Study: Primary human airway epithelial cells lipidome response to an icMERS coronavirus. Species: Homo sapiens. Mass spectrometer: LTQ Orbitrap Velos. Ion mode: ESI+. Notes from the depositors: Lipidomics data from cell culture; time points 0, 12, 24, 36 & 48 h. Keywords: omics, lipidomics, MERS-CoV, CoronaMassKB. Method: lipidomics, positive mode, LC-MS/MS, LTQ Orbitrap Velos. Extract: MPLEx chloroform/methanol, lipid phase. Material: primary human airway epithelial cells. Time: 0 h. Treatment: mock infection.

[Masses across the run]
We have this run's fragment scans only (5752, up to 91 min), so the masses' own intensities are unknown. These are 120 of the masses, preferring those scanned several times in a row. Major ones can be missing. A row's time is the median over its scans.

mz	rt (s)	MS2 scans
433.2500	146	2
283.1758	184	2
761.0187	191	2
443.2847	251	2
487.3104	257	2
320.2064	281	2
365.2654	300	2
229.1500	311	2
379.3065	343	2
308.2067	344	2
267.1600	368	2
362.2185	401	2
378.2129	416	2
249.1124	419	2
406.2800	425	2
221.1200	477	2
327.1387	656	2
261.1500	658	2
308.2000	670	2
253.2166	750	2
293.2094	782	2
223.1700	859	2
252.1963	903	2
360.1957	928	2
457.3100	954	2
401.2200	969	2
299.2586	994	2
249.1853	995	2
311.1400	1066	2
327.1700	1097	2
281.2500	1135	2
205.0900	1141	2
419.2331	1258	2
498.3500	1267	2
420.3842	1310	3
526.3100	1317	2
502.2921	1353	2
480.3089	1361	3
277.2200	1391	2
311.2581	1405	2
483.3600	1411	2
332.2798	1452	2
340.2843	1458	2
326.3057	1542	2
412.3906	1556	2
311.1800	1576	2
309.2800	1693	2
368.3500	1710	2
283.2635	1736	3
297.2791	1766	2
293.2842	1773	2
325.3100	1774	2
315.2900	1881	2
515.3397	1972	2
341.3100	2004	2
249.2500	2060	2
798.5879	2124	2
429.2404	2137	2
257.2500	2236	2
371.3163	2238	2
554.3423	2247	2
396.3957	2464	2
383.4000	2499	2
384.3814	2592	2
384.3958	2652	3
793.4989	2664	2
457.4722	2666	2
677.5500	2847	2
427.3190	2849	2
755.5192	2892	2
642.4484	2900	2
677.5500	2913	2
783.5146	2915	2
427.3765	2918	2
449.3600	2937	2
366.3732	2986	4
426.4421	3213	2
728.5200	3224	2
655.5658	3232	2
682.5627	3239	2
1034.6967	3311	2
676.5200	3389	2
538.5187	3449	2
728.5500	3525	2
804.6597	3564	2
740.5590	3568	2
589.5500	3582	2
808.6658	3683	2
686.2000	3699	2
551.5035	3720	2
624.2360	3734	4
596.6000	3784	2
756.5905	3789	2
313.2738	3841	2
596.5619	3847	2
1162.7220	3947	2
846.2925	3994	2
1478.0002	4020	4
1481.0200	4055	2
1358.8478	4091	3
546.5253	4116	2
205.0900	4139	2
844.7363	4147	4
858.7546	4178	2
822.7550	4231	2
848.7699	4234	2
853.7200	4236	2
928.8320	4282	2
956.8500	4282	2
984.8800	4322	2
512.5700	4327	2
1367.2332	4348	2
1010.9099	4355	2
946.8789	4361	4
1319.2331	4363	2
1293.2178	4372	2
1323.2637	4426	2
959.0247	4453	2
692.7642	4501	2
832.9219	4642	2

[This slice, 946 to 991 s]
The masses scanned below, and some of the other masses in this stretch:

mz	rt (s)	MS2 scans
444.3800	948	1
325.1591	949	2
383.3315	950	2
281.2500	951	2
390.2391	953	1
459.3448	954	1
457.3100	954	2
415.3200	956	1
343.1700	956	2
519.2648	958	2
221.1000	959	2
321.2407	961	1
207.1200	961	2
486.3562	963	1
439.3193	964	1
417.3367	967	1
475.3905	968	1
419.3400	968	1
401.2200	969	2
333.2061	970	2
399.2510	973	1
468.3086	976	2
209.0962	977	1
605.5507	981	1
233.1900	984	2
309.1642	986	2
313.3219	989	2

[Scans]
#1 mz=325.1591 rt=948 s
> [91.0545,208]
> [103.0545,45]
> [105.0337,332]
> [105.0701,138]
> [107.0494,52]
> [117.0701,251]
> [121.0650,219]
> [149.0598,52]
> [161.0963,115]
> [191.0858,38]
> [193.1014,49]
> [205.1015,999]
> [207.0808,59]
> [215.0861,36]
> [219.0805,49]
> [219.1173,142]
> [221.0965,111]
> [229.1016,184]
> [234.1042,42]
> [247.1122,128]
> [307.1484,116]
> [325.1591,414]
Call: Ion formula C24H21O+; adduct and structure open. (p = 0.95)

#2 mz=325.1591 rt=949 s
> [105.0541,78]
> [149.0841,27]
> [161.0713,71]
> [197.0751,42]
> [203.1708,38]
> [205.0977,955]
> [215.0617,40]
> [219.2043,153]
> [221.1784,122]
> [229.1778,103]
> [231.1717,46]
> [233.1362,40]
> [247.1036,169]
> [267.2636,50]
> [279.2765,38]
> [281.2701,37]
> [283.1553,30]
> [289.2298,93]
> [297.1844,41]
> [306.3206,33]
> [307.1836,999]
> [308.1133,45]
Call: Ion formula C24H21O+; adduct and structure open. This scan alone may not settle the call. Some main peaks are unassigned, so the spectrum may be mixed.

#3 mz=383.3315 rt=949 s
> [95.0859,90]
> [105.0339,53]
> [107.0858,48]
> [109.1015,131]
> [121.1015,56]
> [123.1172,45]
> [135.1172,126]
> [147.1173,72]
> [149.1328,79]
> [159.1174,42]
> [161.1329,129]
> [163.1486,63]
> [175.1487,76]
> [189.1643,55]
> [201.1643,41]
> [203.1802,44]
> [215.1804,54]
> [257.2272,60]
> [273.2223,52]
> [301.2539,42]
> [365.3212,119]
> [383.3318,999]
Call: Peaks explained: 365.3212 C27H41+, 161.1329 C12H17+, 135.1172 C10H15+, 109.1015 C8H13+. Ion formula C27H43O+; adduct and structure open. (p = 1.00) Class: Steroids and steroid derivatives.

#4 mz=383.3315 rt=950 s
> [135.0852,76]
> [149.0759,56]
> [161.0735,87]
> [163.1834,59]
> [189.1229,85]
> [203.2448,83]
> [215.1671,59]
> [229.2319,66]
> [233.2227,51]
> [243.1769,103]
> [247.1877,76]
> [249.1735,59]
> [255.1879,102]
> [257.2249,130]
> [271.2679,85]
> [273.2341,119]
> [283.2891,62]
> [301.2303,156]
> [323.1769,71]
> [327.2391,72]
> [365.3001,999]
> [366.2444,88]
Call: Ion formula C27H43O+; adduct and structure open. This scan alone may not settle the call. Some main peaks are unassigned, so the spectrum may be mixed.

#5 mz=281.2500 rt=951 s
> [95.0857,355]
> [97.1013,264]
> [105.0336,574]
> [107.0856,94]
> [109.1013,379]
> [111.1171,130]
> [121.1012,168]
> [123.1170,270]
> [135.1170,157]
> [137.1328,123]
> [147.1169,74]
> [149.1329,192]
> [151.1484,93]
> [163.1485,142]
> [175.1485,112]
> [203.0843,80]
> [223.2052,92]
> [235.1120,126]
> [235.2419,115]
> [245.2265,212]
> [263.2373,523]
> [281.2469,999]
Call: Unassigned.

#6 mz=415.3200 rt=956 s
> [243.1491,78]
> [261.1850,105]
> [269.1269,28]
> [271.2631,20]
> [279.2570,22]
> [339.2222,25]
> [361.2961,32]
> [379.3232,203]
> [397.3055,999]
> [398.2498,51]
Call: Likely formula C27H42O3 ([M+H]+, ion C27H43O3+).

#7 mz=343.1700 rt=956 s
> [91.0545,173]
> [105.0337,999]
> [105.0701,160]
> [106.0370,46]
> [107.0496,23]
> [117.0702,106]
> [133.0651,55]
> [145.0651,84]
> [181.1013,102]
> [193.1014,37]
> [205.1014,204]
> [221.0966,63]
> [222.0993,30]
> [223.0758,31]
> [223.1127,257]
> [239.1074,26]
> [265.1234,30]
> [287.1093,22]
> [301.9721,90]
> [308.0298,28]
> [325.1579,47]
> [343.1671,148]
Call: Likely formula C24H22O2 ([M+H]+, ion C24H23O2+). (p = 0.74).
Candidates for C24H22O2 [M+H]+, with the chance of each: 1,3,6-triphenylhexane-1,6-dione, O=C(CCC(CC(=O)c1ccccc1)c1ccccc1)c1ccccc1, p=9%; O=C(CC(C(=O)CCc1ccccc1)c1ccccc1)c1ccccc1 (in silico), p=5%; something else, p=86%

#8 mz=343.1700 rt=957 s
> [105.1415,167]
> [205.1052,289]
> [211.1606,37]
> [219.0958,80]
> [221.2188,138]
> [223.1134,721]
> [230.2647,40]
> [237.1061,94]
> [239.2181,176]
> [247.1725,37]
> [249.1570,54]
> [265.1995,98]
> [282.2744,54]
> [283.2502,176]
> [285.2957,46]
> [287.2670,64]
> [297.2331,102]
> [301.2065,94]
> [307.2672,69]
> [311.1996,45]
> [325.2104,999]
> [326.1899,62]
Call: Best ion formula, uncertain: C24H23O2+. This scan alone may not settle the call. Some main peaks are unassigned, so the spectrum may be mixed.

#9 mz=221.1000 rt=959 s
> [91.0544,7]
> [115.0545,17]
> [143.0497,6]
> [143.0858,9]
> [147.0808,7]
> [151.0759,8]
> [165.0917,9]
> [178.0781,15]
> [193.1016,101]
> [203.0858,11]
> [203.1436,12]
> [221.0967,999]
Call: Fragments with one fitting formula: 143.0858 C11H11+, 115.0545 C9H7+, 91.0544 C7H7+.

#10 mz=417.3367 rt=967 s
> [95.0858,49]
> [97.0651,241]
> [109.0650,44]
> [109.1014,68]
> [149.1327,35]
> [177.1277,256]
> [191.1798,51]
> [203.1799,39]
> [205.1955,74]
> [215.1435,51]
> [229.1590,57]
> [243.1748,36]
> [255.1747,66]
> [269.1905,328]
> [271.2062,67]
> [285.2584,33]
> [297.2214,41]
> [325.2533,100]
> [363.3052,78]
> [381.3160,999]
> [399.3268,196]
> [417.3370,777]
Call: Likely formula C27H44O3 ([M+H]+, ion C27H45O3+). (p = 0.76)

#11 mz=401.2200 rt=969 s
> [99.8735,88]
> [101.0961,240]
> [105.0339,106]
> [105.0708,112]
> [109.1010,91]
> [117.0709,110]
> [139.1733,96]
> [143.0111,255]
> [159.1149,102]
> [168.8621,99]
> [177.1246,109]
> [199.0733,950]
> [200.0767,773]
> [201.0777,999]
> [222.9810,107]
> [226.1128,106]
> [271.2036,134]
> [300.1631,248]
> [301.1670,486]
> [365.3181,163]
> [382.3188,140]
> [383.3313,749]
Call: Fragments with one fitting formula: 117.0709 C9H9+, 109.1010 C8H13+, 105.0708 C8H9+.

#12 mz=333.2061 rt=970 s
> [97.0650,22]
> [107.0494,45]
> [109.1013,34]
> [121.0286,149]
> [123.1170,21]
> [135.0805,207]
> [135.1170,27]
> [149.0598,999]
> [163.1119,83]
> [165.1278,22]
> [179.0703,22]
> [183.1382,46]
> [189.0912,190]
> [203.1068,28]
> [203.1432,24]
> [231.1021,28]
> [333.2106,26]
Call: Ion formula C20H29O4+; adduct and structure open. (p = 0.99)

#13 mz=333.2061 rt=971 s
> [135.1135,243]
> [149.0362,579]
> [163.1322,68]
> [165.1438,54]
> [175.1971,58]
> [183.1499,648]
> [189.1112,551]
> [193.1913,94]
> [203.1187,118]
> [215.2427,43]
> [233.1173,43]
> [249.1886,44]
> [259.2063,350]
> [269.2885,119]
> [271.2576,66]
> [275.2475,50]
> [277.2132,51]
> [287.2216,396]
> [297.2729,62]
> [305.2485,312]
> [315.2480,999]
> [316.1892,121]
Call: Losses from the precursor: C2H2O3 to 259.2063. Ion formula C20H29O4+; adduct and structure open. This scan alone may not settle the call. Some main peaks are unassigned, so the spectrum may be mixed.

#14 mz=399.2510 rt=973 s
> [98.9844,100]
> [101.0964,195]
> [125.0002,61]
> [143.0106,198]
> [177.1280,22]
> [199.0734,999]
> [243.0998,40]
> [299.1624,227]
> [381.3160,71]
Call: Fragment formulas: 299.1624 C12H28O6P+, 199.0734 C6H16O5P+, 143.0106 C2H8O5P+, 101.0964 C6H13O+. Formula C18H39O7P, ion [M+H]+. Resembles Tri(butoxyethyl)phosphate (C(CCC)OCCOP(=O)(OCCOCCCC)OCCOCCCC) but not peak for peak; possibly an isomer.

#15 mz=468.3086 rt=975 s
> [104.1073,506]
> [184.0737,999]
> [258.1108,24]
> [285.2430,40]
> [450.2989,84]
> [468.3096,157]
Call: Fragments are those of a lysophosphatidylcholine. Mass fits LPC 14:0, C22H46NO7P, as [M+H]+. The spectrum gives chain length, not branching or attachment site.

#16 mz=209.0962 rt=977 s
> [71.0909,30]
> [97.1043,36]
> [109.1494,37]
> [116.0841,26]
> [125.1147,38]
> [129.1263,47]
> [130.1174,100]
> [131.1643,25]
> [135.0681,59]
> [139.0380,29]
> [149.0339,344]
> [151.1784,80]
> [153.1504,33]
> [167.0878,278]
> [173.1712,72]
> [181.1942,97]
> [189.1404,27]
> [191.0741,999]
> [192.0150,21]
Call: Ion formula C15H13O+; adduct and structure open. This scan alone may not settle the call. Some main peaks are unassigned, so the spectrum may be mixed.

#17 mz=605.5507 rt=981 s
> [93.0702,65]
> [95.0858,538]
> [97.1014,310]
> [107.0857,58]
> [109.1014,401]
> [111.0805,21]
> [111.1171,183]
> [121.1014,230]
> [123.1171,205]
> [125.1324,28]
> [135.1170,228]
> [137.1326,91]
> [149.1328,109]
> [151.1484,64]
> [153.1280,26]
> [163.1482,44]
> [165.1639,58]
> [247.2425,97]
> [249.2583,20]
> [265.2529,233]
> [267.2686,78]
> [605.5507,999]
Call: Fragment formulas: 265.2529 C18H33O+, 109.1014 C8H13+, 97.1014 C7H13+, 95.0858 C7H11+. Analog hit: DG 34:1 | [M+H-H2O]+ | delta +28.0313 | +C2H4. 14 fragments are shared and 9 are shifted. That gives C39H73O4+. Treat the relationship as a lead only.

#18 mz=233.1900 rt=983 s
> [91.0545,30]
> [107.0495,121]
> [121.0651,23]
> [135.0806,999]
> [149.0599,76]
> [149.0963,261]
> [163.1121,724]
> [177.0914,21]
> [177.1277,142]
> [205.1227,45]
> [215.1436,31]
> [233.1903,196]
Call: Ion formula C16H25O+; adduct and structure open. (p = 1.00).
Candidates for C16H24O [M+H]+, with the chance of each: 6-ethoxy-1,1,4,4-tetramethyl-2,3-dihydronaphthalene, CCOc1ccc2c(c1)C(C)(C)CCC2(C)C, p=6%; 3-ethyl-5,5,8,8-tetramethyl-6,7-dihydronaphthalen-2-ol, CCc1cc2c(cc1O)C(C)(C)CCC2(C)C, p=5%; something else, p=89%

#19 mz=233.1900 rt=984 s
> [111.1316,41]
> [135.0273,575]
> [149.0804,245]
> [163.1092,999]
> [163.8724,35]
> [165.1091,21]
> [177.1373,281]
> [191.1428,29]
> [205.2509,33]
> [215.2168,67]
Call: Ion formula C16H25O+; adduct and structure open. This scan alone may not settle the call. Some main peaks are unassigned, so the spectrum may be mixed.

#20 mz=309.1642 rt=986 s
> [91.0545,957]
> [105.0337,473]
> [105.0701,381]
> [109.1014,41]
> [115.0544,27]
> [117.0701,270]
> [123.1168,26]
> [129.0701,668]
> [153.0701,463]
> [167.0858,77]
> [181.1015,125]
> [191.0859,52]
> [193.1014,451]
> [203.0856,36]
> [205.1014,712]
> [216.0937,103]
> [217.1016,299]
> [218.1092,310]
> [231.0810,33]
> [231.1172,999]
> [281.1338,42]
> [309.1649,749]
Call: Fragments: 231.1172 C18H15+, 91.0545 C7H7+. Ion formula C24H21+; adduct and structure open. (p = 1.00)

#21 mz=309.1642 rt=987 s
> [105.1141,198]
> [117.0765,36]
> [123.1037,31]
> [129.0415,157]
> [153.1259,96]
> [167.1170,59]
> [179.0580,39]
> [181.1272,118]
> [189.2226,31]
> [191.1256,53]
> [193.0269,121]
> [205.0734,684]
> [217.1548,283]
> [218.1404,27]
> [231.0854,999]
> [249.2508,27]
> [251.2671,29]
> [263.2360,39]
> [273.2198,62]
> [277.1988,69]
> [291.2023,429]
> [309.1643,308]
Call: Ion formula C24H21+; adduct and structure open. This scan alone may not settle the call. Some main peaks are unassigned, so the spectrum may be mixed.

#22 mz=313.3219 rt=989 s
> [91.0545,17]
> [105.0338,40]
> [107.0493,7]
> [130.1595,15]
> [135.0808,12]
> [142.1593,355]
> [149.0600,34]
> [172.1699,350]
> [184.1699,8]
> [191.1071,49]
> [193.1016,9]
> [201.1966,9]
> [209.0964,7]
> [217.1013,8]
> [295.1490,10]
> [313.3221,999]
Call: Likely formula C19H40N2O ([M+H]+, ion C19H41N2O+). (p = 0.98). Class: Carboxylic acids and derivatives.
Candidates for C19H40N2O [M+H]+, with the chance of each: CCCCCCCCNCCC(=O)NCCCCCCCC (in silico), p=10%; something else, p=90%

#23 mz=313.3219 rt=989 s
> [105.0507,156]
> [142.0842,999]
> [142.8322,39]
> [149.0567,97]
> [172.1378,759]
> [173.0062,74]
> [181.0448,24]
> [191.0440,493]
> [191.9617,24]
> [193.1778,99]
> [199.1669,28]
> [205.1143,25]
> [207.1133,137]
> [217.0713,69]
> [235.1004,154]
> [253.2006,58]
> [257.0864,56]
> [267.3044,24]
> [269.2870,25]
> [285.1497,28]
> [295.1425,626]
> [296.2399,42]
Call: Ion formula C19H41N2O+; adduct and structure open. This scan alone may not settle the call.

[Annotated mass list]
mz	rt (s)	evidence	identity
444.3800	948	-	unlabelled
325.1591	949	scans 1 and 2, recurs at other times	C24H21O+ (perhaps background, or a peak's tail)
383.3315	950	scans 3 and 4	C27H43O+
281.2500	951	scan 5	unlabelled
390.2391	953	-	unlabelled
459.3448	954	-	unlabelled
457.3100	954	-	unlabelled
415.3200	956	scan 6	probably C27H42O3 [M+H]+
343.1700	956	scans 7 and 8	probably C24H22O2 [M+H]+
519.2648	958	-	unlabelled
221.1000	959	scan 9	unlabelled
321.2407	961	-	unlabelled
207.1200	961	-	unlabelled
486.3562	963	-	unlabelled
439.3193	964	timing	probably [M+Na]+ of the molecule that gives 417.3367 (C27H44O3)
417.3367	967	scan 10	probably C27H44O3 [M+H]+
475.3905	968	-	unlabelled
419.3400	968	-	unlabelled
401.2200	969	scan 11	unlabelled
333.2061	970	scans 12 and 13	C20H29O4+
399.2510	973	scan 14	tentatively Tri(butoxyethyl)phosphate or an isomer, C18H39O7P [M+H]+, usually a lab contaminant
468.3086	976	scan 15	LPC 14:0, C22H46NO7P [M+H]+
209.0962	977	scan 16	probably C15H13O+ (the spectrum may be mixed)
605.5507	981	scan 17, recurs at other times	C39H73O4+ (perhaps background, or a peak's tail)
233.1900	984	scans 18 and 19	C16H25O+
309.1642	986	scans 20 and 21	C24H21+
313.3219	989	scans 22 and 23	probably C19H40N2O [M+H]+

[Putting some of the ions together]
- At 967 s, 2 masses probably come from one molecule, C27H44O3: 417.3367 [M+H]+ and 439.3193 [M+Na]+.